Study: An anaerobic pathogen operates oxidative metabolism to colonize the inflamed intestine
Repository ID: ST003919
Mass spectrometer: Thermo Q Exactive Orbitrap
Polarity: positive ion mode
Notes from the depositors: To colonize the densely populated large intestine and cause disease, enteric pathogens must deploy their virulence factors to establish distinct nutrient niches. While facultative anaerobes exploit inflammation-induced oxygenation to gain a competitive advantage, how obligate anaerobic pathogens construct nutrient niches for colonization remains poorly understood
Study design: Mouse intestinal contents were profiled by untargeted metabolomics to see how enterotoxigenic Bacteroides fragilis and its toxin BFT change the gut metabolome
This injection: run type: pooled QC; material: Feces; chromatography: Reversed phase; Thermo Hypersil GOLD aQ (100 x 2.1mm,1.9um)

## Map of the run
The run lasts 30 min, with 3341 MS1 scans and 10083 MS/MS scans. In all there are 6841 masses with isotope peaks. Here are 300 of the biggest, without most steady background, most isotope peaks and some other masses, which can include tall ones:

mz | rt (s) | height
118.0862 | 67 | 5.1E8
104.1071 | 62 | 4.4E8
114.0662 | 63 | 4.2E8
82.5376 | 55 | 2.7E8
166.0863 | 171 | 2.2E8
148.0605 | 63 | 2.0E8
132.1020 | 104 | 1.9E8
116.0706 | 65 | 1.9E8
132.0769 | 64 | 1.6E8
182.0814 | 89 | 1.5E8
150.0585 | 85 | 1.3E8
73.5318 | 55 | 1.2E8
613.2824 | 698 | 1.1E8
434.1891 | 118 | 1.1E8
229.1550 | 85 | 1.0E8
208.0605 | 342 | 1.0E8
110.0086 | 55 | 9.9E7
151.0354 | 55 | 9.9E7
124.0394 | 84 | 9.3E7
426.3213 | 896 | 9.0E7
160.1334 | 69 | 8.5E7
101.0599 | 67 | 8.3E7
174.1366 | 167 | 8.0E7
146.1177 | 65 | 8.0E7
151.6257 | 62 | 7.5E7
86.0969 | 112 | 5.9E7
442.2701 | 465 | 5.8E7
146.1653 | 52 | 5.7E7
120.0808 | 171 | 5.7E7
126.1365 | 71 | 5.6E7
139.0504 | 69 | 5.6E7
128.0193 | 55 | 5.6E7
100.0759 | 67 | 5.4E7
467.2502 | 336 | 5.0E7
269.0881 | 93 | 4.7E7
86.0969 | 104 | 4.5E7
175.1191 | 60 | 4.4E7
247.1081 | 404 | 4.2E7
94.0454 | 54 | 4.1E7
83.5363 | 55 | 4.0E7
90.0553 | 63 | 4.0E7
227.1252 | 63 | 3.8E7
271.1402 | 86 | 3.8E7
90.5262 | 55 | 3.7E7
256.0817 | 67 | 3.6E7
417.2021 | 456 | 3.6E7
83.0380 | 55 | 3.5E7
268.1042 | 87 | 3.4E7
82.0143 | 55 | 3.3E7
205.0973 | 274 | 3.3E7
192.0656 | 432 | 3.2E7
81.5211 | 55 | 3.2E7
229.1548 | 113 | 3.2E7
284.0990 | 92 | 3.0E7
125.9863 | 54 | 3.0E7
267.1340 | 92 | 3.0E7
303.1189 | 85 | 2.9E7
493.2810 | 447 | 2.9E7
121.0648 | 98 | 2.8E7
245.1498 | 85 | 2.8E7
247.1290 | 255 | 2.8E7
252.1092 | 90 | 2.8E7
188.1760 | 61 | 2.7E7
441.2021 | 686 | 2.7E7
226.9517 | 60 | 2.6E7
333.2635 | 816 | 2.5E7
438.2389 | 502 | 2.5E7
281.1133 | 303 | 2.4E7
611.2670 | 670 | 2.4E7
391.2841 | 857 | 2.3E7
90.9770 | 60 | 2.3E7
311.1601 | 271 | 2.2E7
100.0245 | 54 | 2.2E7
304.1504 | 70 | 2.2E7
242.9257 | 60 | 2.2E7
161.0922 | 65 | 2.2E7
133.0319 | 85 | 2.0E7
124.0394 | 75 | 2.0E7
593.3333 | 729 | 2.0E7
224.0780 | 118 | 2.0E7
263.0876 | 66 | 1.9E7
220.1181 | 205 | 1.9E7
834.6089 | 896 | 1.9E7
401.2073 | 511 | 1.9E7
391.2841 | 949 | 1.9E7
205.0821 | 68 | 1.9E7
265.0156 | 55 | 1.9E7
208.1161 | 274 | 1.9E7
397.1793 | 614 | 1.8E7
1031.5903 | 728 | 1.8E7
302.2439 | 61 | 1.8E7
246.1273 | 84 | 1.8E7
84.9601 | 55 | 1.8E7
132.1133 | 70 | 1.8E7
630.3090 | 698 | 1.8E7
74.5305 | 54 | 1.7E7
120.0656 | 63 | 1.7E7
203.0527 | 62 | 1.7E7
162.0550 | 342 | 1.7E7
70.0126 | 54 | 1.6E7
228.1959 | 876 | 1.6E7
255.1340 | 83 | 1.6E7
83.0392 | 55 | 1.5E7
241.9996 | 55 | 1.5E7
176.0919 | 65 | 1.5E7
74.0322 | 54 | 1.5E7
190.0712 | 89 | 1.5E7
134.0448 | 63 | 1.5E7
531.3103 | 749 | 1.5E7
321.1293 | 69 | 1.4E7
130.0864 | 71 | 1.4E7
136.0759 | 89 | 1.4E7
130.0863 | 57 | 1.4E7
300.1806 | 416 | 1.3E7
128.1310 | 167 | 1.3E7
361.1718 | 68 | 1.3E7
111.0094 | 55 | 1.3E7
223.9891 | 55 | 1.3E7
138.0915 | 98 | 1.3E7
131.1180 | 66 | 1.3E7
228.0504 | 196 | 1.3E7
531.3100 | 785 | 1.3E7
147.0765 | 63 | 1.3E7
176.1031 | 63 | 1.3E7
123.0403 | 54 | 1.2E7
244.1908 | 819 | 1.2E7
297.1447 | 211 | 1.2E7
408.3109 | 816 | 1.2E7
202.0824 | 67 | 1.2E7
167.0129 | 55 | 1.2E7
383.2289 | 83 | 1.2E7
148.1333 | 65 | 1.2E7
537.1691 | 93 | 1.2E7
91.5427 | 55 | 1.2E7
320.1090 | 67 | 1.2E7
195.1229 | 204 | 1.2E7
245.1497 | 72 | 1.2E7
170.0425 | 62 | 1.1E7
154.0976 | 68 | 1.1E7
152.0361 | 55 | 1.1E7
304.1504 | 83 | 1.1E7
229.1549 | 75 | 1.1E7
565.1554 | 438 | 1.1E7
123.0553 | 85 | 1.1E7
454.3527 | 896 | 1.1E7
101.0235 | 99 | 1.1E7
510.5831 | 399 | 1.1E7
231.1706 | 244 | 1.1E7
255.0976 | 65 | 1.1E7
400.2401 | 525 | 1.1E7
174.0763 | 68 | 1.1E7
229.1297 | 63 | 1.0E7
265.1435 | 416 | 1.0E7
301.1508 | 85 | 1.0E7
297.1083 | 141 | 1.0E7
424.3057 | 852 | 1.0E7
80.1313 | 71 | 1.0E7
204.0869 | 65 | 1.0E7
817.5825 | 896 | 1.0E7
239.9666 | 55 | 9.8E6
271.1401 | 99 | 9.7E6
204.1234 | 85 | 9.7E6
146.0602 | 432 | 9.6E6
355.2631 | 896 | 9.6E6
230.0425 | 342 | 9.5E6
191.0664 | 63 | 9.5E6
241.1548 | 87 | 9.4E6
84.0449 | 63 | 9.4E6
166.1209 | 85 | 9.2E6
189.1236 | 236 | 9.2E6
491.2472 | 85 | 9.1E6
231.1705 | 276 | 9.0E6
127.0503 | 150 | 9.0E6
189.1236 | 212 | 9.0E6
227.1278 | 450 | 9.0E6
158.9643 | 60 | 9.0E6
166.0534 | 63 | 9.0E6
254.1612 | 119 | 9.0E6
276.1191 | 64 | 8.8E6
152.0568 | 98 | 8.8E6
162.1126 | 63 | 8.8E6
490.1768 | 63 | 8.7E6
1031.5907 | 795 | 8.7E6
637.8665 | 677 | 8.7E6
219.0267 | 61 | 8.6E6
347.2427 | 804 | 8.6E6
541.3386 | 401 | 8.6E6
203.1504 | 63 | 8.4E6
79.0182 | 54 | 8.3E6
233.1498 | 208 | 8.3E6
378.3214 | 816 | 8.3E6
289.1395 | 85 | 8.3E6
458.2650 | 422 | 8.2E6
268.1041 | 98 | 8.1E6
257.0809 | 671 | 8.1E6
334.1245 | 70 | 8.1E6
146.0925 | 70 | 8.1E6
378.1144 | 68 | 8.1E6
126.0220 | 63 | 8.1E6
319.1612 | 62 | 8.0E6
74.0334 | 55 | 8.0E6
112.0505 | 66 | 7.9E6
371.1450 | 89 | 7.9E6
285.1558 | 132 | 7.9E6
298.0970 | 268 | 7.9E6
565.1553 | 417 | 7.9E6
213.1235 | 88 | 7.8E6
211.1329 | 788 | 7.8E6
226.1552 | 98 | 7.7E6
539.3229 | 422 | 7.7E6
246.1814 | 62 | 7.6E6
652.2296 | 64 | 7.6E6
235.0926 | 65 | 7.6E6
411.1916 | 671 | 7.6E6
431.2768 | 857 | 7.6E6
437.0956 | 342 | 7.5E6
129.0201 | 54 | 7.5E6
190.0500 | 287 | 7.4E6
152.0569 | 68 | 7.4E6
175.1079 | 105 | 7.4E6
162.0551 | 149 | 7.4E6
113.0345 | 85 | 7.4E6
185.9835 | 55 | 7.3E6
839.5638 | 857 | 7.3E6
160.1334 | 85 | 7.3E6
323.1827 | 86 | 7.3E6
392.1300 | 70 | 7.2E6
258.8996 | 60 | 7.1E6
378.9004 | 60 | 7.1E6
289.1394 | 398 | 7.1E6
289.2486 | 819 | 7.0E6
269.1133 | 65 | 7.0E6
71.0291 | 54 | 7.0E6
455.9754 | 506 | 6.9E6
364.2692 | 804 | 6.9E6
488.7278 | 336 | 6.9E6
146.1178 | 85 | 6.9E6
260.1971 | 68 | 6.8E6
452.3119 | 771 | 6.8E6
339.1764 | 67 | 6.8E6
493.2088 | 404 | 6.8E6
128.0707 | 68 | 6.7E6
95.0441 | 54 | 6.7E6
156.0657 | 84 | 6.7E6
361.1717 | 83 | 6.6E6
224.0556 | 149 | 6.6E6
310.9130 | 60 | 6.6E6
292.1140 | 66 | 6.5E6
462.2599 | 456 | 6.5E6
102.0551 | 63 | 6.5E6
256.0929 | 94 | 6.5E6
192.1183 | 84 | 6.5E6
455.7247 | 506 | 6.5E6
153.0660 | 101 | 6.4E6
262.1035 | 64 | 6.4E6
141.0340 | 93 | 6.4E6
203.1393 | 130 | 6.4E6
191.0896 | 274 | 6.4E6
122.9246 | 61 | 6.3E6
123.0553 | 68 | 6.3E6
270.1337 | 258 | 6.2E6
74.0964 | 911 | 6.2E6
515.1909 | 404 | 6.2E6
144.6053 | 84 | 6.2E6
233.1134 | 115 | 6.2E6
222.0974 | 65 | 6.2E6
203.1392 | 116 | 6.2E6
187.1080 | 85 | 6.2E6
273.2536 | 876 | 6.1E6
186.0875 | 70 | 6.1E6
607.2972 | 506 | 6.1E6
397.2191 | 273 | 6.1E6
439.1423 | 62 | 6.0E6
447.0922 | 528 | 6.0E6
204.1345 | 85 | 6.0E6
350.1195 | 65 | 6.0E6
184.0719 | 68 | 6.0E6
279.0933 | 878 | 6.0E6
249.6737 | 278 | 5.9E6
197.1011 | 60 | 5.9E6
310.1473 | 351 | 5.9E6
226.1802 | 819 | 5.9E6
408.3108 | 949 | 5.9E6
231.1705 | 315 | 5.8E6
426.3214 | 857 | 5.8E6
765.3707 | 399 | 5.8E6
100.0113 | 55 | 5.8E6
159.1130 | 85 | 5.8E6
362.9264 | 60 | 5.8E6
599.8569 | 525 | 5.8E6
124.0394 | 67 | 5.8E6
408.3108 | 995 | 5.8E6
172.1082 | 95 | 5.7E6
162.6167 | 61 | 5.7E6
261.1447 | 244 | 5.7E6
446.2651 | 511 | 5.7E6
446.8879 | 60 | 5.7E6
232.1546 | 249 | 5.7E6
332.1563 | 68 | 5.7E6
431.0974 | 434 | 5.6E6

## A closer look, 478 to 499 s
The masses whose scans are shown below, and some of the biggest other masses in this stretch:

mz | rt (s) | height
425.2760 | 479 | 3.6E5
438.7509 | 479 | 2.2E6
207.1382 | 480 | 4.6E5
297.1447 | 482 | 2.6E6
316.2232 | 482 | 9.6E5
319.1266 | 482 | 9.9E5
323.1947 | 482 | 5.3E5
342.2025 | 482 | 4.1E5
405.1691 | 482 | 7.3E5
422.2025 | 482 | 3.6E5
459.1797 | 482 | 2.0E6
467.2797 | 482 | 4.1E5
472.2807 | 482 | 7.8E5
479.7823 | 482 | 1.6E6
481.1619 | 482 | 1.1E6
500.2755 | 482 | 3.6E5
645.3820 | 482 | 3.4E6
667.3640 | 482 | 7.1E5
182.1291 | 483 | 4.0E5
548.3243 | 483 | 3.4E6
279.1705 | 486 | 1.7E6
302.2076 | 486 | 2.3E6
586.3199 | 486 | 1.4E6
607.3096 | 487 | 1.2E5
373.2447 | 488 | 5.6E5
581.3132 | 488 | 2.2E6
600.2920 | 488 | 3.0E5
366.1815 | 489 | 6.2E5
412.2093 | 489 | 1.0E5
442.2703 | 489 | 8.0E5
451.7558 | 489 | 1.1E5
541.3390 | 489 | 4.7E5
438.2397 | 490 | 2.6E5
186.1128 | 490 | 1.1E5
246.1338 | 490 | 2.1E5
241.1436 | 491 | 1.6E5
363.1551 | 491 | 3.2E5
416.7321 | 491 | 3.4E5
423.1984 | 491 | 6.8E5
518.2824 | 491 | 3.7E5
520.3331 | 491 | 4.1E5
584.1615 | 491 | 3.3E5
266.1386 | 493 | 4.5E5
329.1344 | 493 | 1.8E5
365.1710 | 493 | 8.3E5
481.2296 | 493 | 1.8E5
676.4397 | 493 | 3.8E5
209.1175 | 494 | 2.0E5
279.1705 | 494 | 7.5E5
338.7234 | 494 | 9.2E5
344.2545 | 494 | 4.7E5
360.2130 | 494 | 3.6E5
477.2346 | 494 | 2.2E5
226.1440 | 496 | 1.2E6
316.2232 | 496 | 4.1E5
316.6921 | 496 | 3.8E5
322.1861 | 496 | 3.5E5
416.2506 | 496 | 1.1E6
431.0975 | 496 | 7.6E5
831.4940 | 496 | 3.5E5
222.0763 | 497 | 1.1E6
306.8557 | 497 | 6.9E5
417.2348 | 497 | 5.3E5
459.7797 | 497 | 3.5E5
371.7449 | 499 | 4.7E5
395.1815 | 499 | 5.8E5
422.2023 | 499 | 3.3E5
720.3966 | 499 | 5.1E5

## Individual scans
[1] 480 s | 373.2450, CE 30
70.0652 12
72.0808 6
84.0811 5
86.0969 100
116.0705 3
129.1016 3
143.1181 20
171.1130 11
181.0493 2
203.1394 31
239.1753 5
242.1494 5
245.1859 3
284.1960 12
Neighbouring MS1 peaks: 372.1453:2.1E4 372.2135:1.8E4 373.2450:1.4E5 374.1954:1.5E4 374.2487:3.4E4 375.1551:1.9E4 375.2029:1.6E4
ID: Fragments: 203.1394 C9H19N2O3+, 171.1130 C8H15N2O2+, 143.1181 C7H15N2O+, 86.0969 C5H12N+, 72.0808 C4H10N+, 70.0652 C4H8N+. Ion C17H33N4O5+, likely [M+H]+ of C17H32N4O5; structure open. Confidence 0.93.

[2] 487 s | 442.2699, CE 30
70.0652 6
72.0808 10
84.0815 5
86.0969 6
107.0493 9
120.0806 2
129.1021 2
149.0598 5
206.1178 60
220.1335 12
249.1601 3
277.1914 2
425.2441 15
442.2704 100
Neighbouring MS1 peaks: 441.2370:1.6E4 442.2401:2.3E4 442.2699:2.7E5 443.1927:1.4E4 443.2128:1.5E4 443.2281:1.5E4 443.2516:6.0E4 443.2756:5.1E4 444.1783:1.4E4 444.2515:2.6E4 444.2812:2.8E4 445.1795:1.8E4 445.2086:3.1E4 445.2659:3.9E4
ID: Assigned ions: 425.2441 C25H33N2O4+, 220.1335 C13H18NO2+, 206.1178 C12H16NO2+. The ion is C25H36N3O4+. Confidence 0.94.
Chance of each structure for C25H35N3O4 [M+H]+:
- NCCCCN(CCCNC(=O)CCc1ccc(O)cc1)C(=O)CCc1ccc(O)cc1 (in silico), p=4%
- NCCCN(CCCCNC(=O)CCc1ccc(O)cc1)C(=O)CCc1ccc(O)cc1 (in silico), p=4%
- O=C(CCc1ccc(O)cc1)NCCCCNCCCNC(=O)CCc1ccc(O)cc1 (in silico), p=3%
- other, p=89%

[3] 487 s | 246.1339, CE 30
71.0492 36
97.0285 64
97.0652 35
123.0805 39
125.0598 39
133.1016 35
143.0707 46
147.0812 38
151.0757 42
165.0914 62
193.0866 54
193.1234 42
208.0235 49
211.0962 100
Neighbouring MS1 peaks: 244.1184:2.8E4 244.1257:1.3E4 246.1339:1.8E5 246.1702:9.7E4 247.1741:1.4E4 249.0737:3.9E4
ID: Fragments: 211.0962 C11H15O4+, 193.0866 C11H13O3+, 165.0914 C10H13O2+, 151.0757 C9H11O2+, 143.0707 C7H11O3+, 97.0285 C5H5O2+. The ion is C11H20NO5+. Confidence 0.99.

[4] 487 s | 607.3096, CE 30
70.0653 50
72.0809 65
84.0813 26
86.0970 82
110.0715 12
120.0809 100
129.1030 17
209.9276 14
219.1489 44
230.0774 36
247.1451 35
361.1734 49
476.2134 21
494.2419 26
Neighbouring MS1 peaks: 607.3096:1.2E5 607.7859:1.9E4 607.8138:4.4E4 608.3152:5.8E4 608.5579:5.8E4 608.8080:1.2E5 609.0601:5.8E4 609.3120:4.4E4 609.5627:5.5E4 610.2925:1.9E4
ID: Peaks explained: 120.0809 C8H10N+, 86.0970 C5H12N+, 72.0809 C4H10N+. Ion C28H43N6O9+, likely [M+H]+ of C28H42N6O9; structure open. Confidence 0.93.
Chance of each structure for C28H42N6O9 [M+H]+:
- CCC(C)C(NC(=O)C(CC(=O)O)NC(=O)C(CC(N)=O)NC(=O)C(NC(=O)C(N)Cc1ccccc1)C(C)C)C(=O)O (in silico), p=7%
- CC(C)CC(NC(=O)C(CC(=O)O)NC(=O)C(CC(N)=O)NC(=O)C(NC(=O)C(N)Cc1ccccc1)C(C)C)C(=O)O (in silico), p=4%
- other, p=89%

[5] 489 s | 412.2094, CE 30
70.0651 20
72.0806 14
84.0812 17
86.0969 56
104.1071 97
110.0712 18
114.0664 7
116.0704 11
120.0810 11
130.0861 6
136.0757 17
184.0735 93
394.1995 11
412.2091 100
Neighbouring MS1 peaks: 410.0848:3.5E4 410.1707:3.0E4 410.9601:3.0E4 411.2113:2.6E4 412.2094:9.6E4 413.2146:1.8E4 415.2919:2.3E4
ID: Precursor loses H2O to 394.1995. Fragments: 184.0735 C5H15NO4P+, 104.1071 C5H14NO+, 86.0969 C5H12N+, 70.0651 C4H8N+. Ion formula probably C17H35NO8P+. Confidence 0.53.

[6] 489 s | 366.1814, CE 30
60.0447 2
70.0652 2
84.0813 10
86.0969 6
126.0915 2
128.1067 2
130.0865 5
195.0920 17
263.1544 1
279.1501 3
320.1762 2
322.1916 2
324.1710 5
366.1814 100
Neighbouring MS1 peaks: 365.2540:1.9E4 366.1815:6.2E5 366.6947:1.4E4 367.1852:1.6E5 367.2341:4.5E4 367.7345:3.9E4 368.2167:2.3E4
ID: Fragment formulas: 195.0920 C13H11N2+, 130.0865 C6H12NO2+, 86.0969 C5H12N+, 84.0813 C5H10N+. Ion C21H24N3O3+, likely [M+H]+ of C21H23N3O3; structure open. Confidence 0.83.
Chance of each structure for C21H23N3O3 [M+H]+:
- CC(=O)NC(CCCCNc1c2ccccc2nc2ccccc12)C(=O)O (in silico), p=20%
- other, p=80%

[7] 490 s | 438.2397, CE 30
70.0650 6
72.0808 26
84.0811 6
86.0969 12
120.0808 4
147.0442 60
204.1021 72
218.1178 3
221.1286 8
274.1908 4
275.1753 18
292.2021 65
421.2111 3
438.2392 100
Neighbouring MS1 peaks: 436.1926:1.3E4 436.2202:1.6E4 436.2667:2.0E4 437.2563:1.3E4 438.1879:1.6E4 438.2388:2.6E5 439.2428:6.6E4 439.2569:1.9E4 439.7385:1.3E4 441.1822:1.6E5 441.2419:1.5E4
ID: Assigned ions: 292.2021 C16H26N3O2+, 204.1021 C12H14NO2+. C25H31N3O4, [M+H]+: Dicoumaroyl Spermidine or an isomer (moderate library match). O=C(C=Cc1ccc(O)cc1)NCCCCNCCCNC(=O)C=Cc1ccc(O)cc1

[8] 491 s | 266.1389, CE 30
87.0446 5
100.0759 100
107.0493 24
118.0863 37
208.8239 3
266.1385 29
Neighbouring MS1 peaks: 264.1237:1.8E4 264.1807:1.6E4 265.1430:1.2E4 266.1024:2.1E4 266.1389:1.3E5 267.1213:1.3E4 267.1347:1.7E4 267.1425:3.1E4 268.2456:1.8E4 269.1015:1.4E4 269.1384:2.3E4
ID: Assigned ions: 118.0863 C5H12NO2+, 107.0493 C7H7O+, 100.0759 C5H10NO+. The ion is C14H20NO4+. Confidence 1.00.

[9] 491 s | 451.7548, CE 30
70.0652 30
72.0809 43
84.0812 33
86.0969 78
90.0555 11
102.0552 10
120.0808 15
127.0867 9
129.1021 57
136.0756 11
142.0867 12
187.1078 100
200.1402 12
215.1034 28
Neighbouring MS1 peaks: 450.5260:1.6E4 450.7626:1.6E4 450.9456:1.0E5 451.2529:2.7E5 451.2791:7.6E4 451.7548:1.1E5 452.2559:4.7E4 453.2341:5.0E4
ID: Low-mass fragments fit 129.1021 C6H13N2O+, 86.0969 C5H12N+, 84.0812 C5H10N+, 72.0809 C4H10N+, 70.0652 C4H8N+. The spectrum may be mixed.

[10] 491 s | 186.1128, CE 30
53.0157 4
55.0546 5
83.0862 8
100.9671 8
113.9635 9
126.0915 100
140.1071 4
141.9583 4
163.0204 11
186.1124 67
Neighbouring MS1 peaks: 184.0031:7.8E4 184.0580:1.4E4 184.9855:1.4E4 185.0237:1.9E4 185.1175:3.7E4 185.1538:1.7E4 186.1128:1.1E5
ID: Ion C9H16NO3+, likely [M+H]+ of C9H15NO3; structure open. Confidence 0.91.

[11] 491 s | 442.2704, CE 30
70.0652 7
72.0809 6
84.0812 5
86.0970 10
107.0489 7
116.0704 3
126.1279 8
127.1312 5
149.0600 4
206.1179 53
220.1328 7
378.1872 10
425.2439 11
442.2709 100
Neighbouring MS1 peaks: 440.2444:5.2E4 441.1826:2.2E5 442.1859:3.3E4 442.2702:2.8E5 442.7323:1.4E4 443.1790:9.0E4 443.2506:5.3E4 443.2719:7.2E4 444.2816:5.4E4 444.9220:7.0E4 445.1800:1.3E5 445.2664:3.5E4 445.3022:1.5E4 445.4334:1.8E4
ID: Assigned product ions: 425.2439 C25H33N2O4+, 206.1179 C12H16NO2+. The ion is C25H36N3O4+. Confidence 0.94.
Chance of each structure for C25H35N3O4 [M+H]+:
- NCCCCN(CCCNC(=O)CCc1ccc(O)cc1)C(=O)CCc1ccc(O)cc1 (in silico), p=4%
- NCCCN(CCCCNC(=O)CCc1ccc(O)cc1)C(=O)CCc1ccc(O)cc1 (in silico), p=4%
- O=C(CCc1ccc(O)cc1)NCCCCNCCCNC(=O)CCc1ccc(O)cc1 (in silico), p=3%
- other, p=89%

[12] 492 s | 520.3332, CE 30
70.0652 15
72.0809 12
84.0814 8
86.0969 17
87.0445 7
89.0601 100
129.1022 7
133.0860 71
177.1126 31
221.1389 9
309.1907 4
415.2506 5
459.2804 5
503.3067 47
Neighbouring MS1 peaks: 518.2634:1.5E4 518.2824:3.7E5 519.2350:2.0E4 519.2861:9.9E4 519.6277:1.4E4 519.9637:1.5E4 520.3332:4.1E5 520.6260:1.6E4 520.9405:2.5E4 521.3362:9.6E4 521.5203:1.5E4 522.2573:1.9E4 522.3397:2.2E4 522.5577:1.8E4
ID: Peaks explained: 133.0860 C6H13O3+, 89.0601 C4H9O2+. The ion is C22H50NO12+. Confidence 0.98. Likely class: Organooxygen compounds.

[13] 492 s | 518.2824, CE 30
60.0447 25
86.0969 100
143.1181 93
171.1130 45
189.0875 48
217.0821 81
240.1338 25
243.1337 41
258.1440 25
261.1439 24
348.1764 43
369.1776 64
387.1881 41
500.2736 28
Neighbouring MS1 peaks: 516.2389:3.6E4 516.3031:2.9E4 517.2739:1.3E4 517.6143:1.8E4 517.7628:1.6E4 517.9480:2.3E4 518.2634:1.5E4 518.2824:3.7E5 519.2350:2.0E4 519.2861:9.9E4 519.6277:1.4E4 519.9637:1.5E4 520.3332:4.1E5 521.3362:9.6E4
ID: Peaks explained: 143.1181 C7H15N2O+, 86.0969 C5H12N+. Ion C22H40N5O9+, likely [M+H]+ of C22H39N5O9; structure open. Confidence 0.99.

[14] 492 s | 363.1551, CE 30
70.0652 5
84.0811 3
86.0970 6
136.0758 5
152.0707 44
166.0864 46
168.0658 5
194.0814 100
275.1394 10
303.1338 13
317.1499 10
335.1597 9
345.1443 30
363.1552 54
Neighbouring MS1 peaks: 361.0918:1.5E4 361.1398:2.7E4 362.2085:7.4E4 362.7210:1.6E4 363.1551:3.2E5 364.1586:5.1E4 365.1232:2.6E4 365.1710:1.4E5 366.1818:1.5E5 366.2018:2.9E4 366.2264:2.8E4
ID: Peaks explained: 194.0814 C10H12NO3+, 166.0864 C9H12NO2+. Ion C18H23N2O6+, likely [M+H]+ of C18H22N2O6; structure open. Confidence 0.79.

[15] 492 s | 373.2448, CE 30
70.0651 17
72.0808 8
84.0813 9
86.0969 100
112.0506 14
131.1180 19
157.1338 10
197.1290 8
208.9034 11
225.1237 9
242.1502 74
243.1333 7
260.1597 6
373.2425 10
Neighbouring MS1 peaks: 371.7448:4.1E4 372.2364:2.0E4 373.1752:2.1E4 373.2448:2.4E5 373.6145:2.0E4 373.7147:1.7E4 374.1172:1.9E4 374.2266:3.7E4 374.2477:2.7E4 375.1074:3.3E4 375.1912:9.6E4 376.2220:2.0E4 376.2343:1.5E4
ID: Fragment formulas: 242.1502 C11H20N3O3+, 86.0969 C5H12N+. Tentatively Gln-Leu-Ile, CCC(C)C(NC(=O)C(CC(C)C)NC(=O)C(N)CCC(N)=O)C(=O)O or a related isomer (C17H32N4O5, [M+H]+). Confidence 0.51.

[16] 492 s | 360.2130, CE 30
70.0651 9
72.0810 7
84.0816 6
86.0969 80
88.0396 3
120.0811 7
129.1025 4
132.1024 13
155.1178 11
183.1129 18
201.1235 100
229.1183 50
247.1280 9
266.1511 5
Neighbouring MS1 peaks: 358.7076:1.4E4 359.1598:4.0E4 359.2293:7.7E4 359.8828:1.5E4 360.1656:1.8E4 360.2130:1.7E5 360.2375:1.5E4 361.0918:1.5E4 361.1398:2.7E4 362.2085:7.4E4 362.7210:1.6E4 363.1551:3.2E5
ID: Assigned ions: 201.1235 C9H17N2O3+, 86.0969 C5H12N+. Ion C16H30N3O6+, likely [M+H]+ of C16H29N3O6; structure open. Confidence 0.97.
Chance of each structure for C16H29N3O6 [M+H]+:
- Ile-Asp-Ile, CCC(C)C(N)C(=O)NC(CC(=O)O)C(=O)NC(C(=O)O)C(C)CC, p=13%
- Leu-Asp-Ile, CCC(C)C(NC(=O)C(CC(=O)O)NC(=O)C(N)CC(C)C)C(=O)O, p=8%
- Ile-Asp-Leu, CCC(C)C(N)C(=O)NC(CC(=O)O)C(=O)NC(CC(C)C)C(=O)O, p=6%
- Leu-Asp-Leu, CC(C)CC(N)C(=O)NC(CC(=O)O)C(=O)NC(CC(C)C)C(=O)O, p=6%
- other, p=67%

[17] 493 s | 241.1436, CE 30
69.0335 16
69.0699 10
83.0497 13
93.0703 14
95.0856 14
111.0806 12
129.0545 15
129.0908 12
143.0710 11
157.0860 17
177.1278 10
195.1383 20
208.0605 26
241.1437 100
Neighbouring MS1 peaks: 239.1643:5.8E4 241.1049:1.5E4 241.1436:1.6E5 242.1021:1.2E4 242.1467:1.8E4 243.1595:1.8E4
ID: Precursor loses CH2O2 to 195.1383, CH2O2 + H2O to 177.1278, C6H10O4 to 95.0856. Assigned product ions: 195.1383 C12H19O2+, 157.0860 C8H13O3+, 129.0545 C6H9O3+, 95.0856 C7H11+, 93.0703 C7H9+, 69.0335 C4H5O+. Ion C13H21O4+, likely [M+H]+ of C13H20O4; structure open. Confidence 0.84.

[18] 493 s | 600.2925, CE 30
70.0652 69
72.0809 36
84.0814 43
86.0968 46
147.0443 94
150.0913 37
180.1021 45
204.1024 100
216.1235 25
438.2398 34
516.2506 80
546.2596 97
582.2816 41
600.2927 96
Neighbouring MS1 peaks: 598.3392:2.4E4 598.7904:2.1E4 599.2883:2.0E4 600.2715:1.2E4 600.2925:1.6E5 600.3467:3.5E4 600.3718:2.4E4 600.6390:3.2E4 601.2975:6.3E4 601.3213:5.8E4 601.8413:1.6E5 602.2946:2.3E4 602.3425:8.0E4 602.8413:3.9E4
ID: Fragment formulas: 546.2596 C31H36N3O6+, 516.2506 C30H34N3O5+, 204.1024 C12H14NO2+, 147.0443 C9H7O2+. Ion C31H42N3O9+, likely [M+H]+ of C31H41N3O9; structure open. Confidence 0.91.
Chance of each structure for C31H41N3O9 [M+H]+:
- O=C(C=Cc1ccc(O)cc1)NCCCN(CCCCNCC(=O)C(O)C(O)C(O)CO)C(=O)C=Cc1ccc(O)cc1 (in silico), p=14%
- other, p=86%

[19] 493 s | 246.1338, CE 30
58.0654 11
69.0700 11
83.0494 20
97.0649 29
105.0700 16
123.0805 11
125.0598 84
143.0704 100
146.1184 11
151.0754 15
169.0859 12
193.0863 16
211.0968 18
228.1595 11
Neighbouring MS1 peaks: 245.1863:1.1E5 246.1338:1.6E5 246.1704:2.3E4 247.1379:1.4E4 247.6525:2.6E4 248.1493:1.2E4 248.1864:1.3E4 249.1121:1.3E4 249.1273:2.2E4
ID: Assigned product ions: 143.0704 C7H11O3+, 125.0598 C7H9O2+. Ion C11H20NO5+, likely [M+NH4]+ of C11H16O5; structure open. Confidence 0.97.

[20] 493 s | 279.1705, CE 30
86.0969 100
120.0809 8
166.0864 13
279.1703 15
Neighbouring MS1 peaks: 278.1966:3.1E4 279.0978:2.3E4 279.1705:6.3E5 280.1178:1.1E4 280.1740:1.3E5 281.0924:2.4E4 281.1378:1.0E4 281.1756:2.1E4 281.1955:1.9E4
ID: Assigned product ions: 166.0864 C9H12NO2+, 120.0809 C8H10N+, 86.0969 C5H12N+. Likely H-Leu-Phe-OH, CC(C)CC(N)C(=O)NC(Cc1ccccc1)C(=O)O or a close isomer (C15H22N2O3, [M+H]+). Confidence 0.74.
Chance of each structure for C15H22N2O3 [M+H]+:
- H-Leu-Phe-OH, CC(C)CC(N)C(=O)NC(Cc1ccccc1)C(=O)O, p=39%
- H-Ile-Phe, CCC(C)C(N)C(=O)NC(Cc1ccccc1)C(=O)O, p=6%
- other, p=55%

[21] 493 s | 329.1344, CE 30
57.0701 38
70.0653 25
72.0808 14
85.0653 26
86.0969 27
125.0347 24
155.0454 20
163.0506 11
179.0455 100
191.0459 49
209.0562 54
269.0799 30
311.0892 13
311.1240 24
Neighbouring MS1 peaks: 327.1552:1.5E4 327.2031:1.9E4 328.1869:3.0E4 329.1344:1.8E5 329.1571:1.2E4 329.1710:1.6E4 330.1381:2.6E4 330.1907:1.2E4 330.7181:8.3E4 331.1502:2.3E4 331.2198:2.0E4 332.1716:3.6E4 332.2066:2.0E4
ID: Assigned product ions: 209.0562 C9H9N2O4+, 179.0455 C8H7N2O3+, 57.0701 C4H9+. Ion C14H21N2O7+, likely [M+H]+ of C14H20N2O7; structure open. Confidence 0.96.

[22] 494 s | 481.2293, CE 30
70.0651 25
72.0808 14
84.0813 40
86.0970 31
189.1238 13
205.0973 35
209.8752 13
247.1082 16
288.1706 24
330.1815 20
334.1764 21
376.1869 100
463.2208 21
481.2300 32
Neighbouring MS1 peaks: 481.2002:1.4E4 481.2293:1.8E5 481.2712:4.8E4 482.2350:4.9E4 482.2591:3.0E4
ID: Assigned ions: 376.1869 C19H26N3O5+, 205.0973 C11H13N2O2+, 84.0813 C5H10N+. Ion C22H33N4O8+, likely [M+H]+ of C22H32N4O8; structure open. Confidence 0.93.

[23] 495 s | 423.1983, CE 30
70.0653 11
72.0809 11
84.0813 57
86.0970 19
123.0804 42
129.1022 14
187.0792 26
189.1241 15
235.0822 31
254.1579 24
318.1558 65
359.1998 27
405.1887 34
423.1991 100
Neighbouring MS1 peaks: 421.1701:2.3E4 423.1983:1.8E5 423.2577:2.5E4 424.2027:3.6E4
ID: Precursor loses H2O to 405.1887. Assigned product ions: 405.1887 C18H33N2O4S2+, 359.1998 C17H31N2O4S+, 318.1558 C15H28NO2S2+, 235.0822 C10H19O2S2+, 123.0804 C8H11O+, 84.0813 C5H10N+. Ion C18H35N2O5S2+, likely [M+H]+ of C18H34N2O5S2; structure open. Confidence 0.80.

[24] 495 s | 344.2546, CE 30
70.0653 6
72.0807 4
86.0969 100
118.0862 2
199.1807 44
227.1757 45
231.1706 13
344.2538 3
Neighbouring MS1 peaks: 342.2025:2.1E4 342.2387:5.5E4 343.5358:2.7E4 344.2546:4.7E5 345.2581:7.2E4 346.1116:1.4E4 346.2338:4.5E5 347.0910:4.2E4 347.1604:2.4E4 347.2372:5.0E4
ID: Assigned ions: 227.1757 C12H23N2O2+, 86.0969 C5H12N+. Ion C17H34N3O4+, likely [M+H]+ of C17H33N3O4; structure open. Confidence 1.00.
Chance of each structure for C17H33N3O4 [M+H]+:
- Ile-Ile-Val, CCC(C)C(N)C(=O)NC(C(=O)NC(C(=O)O)C(C)C)C(C)CC, p=18%
- Leu-Ile-Val, CCC(C)C(NC(=O)C(N)CC(C)C)C(=O)NC(C(=O)O)C(C)C, p=7%
- Ile-Leu-Val, CCC(C)C(N)C(=O)NC(CC(C)C)C(=O)NC(C(=O)O)C(C)C, p=7%
- Leu-Leu-Val, CC(C)CC(N)C(=O)NC(CC(C)C)C(=O)NC(C(=O)O)C(C)C, p=5%
- other, p=63%

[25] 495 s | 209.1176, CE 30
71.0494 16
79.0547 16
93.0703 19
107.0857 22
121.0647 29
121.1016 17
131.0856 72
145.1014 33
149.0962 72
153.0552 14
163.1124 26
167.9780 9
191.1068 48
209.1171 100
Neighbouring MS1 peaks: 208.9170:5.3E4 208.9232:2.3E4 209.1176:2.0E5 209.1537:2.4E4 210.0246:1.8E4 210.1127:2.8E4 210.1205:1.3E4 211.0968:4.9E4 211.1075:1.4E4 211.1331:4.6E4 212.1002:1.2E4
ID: Peaks explained: 191.1068 C12H15O2+, 149.0962 C10H13O+, 145.1014 C11H13+, 131.0856 C10H11+. The ion is C12H17O3+. Confidence 1.00.

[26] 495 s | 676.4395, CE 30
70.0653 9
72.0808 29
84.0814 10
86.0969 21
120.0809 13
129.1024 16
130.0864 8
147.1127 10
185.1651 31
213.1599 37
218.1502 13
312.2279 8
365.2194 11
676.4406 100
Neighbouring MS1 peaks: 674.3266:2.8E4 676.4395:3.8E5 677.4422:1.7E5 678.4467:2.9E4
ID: Peaks explained: 213.1599 C11H21N2O2+, 185.1651 C10H21N2O+, 86.0969 C5H12N+, 72.0808 C4H10N+. Ion C34H58N7O7+, likely [M+H]+ of C34H57N7O7; structure open. Confidence 0.99.

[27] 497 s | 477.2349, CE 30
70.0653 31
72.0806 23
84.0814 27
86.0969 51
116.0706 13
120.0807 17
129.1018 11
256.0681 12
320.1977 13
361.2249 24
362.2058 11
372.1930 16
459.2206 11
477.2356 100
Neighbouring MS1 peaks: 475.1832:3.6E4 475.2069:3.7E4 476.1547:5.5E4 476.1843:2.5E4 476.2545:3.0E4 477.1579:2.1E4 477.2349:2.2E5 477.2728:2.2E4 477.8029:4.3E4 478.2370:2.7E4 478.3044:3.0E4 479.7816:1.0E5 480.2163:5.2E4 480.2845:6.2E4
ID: Low-mass fragments fit 120.0807 C8H10N+, 86.0969 C5H12N+, 84.0814 C5H10N+, 72.0806 C4H10N+, 70.0653 C4H8N+. Tentative formulas, best first: C23H33N4O7+, score 0.25.

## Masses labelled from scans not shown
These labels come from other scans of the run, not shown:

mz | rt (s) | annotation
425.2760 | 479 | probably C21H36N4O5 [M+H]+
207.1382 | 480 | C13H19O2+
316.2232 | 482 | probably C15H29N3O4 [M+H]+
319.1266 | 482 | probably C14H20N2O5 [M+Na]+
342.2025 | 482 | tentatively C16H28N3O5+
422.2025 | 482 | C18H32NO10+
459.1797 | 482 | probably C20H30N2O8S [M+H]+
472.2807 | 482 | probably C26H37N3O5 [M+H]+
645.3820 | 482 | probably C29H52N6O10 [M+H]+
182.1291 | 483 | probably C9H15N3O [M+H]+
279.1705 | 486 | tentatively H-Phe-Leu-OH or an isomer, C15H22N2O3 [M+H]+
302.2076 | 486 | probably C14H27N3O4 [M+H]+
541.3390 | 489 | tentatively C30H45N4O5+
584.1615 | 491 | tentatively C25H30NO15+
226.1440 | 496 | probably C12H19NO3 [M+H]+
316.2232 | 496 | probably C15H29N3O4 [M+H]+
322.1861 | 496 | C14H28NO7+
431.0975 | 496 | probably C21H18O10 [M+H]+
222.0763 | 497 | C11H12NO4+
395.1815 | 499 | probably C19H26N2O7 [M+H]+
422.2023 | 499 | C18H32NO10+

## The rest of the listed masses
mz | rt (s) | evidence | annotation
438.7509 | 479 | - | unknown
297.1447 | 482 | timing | probably [M+H]+ of the molecule that gives 319.1266 (C14H20N2O5)
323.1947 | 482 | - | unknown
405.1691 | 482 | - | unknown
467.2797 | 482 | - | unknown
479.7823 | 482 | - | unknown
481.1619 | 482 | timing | probably [M+Na]+ of the molecule that gives 459.1797 (C20H30N2O8S)
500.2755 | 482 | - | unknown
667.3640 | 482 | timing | probably [M+Na]+ of the molecule that gives 645.3820 (C29H52N6O10)
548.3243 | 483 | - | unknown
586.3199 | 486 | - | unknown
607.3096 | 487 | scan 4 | probably C28H42N6O9 [M+H]+
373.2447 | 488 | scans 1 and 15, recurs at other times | tentatively Gln-Leu-Ile or an isomer, C17H32N4O5 [M+H]+ (perhaps background, or a peak's tail)
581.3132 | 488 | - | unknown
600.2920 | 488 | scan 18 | probably C31H41N3O9 [M+H]+
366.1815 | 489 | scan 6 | probably C21H23N3O3 [M+H]+
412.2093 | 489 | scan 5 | tentatively C17H35NO8P+
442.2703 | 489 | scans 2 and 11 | C25H36N3O4+
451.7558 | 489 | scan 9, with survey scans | probably an isotope peak of 451.2530
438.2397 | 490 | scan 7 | tentatively Dicoumaroyl Spermidine or an isomer, C25H31N3O4 [M+H]+
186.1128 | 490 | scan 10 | probably C9H15NO3 [M+H]+
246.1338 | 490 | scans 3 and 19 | probably C11H16O5 [M+NH4]+
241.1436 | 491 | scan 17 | probably C13H20O4 [M+H]+
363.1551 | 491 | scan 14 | probably C18H22N2O6 [M+H]+
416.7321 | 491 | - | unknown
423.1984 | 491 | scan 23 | probably C18H34N2O5S2 [M+H]+
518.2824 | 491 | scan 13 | probably C22H39N5O9 [M+H]+
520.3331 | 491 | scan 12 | C22H50NO12+
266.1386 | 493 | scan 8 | C14H20NO4+
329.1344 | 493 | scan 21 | probably C14H20N2O7 [M+H]+
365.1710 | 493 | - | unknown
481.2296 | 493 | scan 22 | probably C22H32N4O8 [M+H]+
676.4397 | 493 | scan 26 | probably C34H57N7O7 [M+H]+
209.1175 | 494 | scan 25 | C12H17O3+
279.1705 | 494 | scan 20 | likely H-Leu-Phe-OH or an isomer, C15H22N2O3 [M+H]+
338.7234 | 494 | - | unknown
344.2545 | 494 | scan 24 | probably C17H33N3O4 [M+H]+
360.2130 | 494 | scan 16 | probably C16H29N3O6 [M+H]+
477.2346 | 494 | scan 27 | unknown
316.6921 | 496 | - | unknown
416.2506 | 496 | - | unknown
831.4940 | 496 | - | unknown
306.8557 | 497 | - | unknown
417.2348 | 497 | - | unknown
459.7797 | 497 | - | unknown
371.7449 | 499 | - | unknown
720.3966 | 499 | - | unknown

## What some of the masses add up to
- At 482 s, 2 masses probably come from one molecule, C29H52N6O10: 645.3820 [M+H]+ and 667.3640 [M+Na]+.
- At 482 s, 2 masses probably come from one molecule, C20H30N2O8S: 459.1797 [M+H]+ and 481.1619 [M+Na]+.
- At 482 s, 2 masses probably come from one molecule, C14H20N2O5: 319.1266 [M+Na]+ and 297.1447 [M+H]+.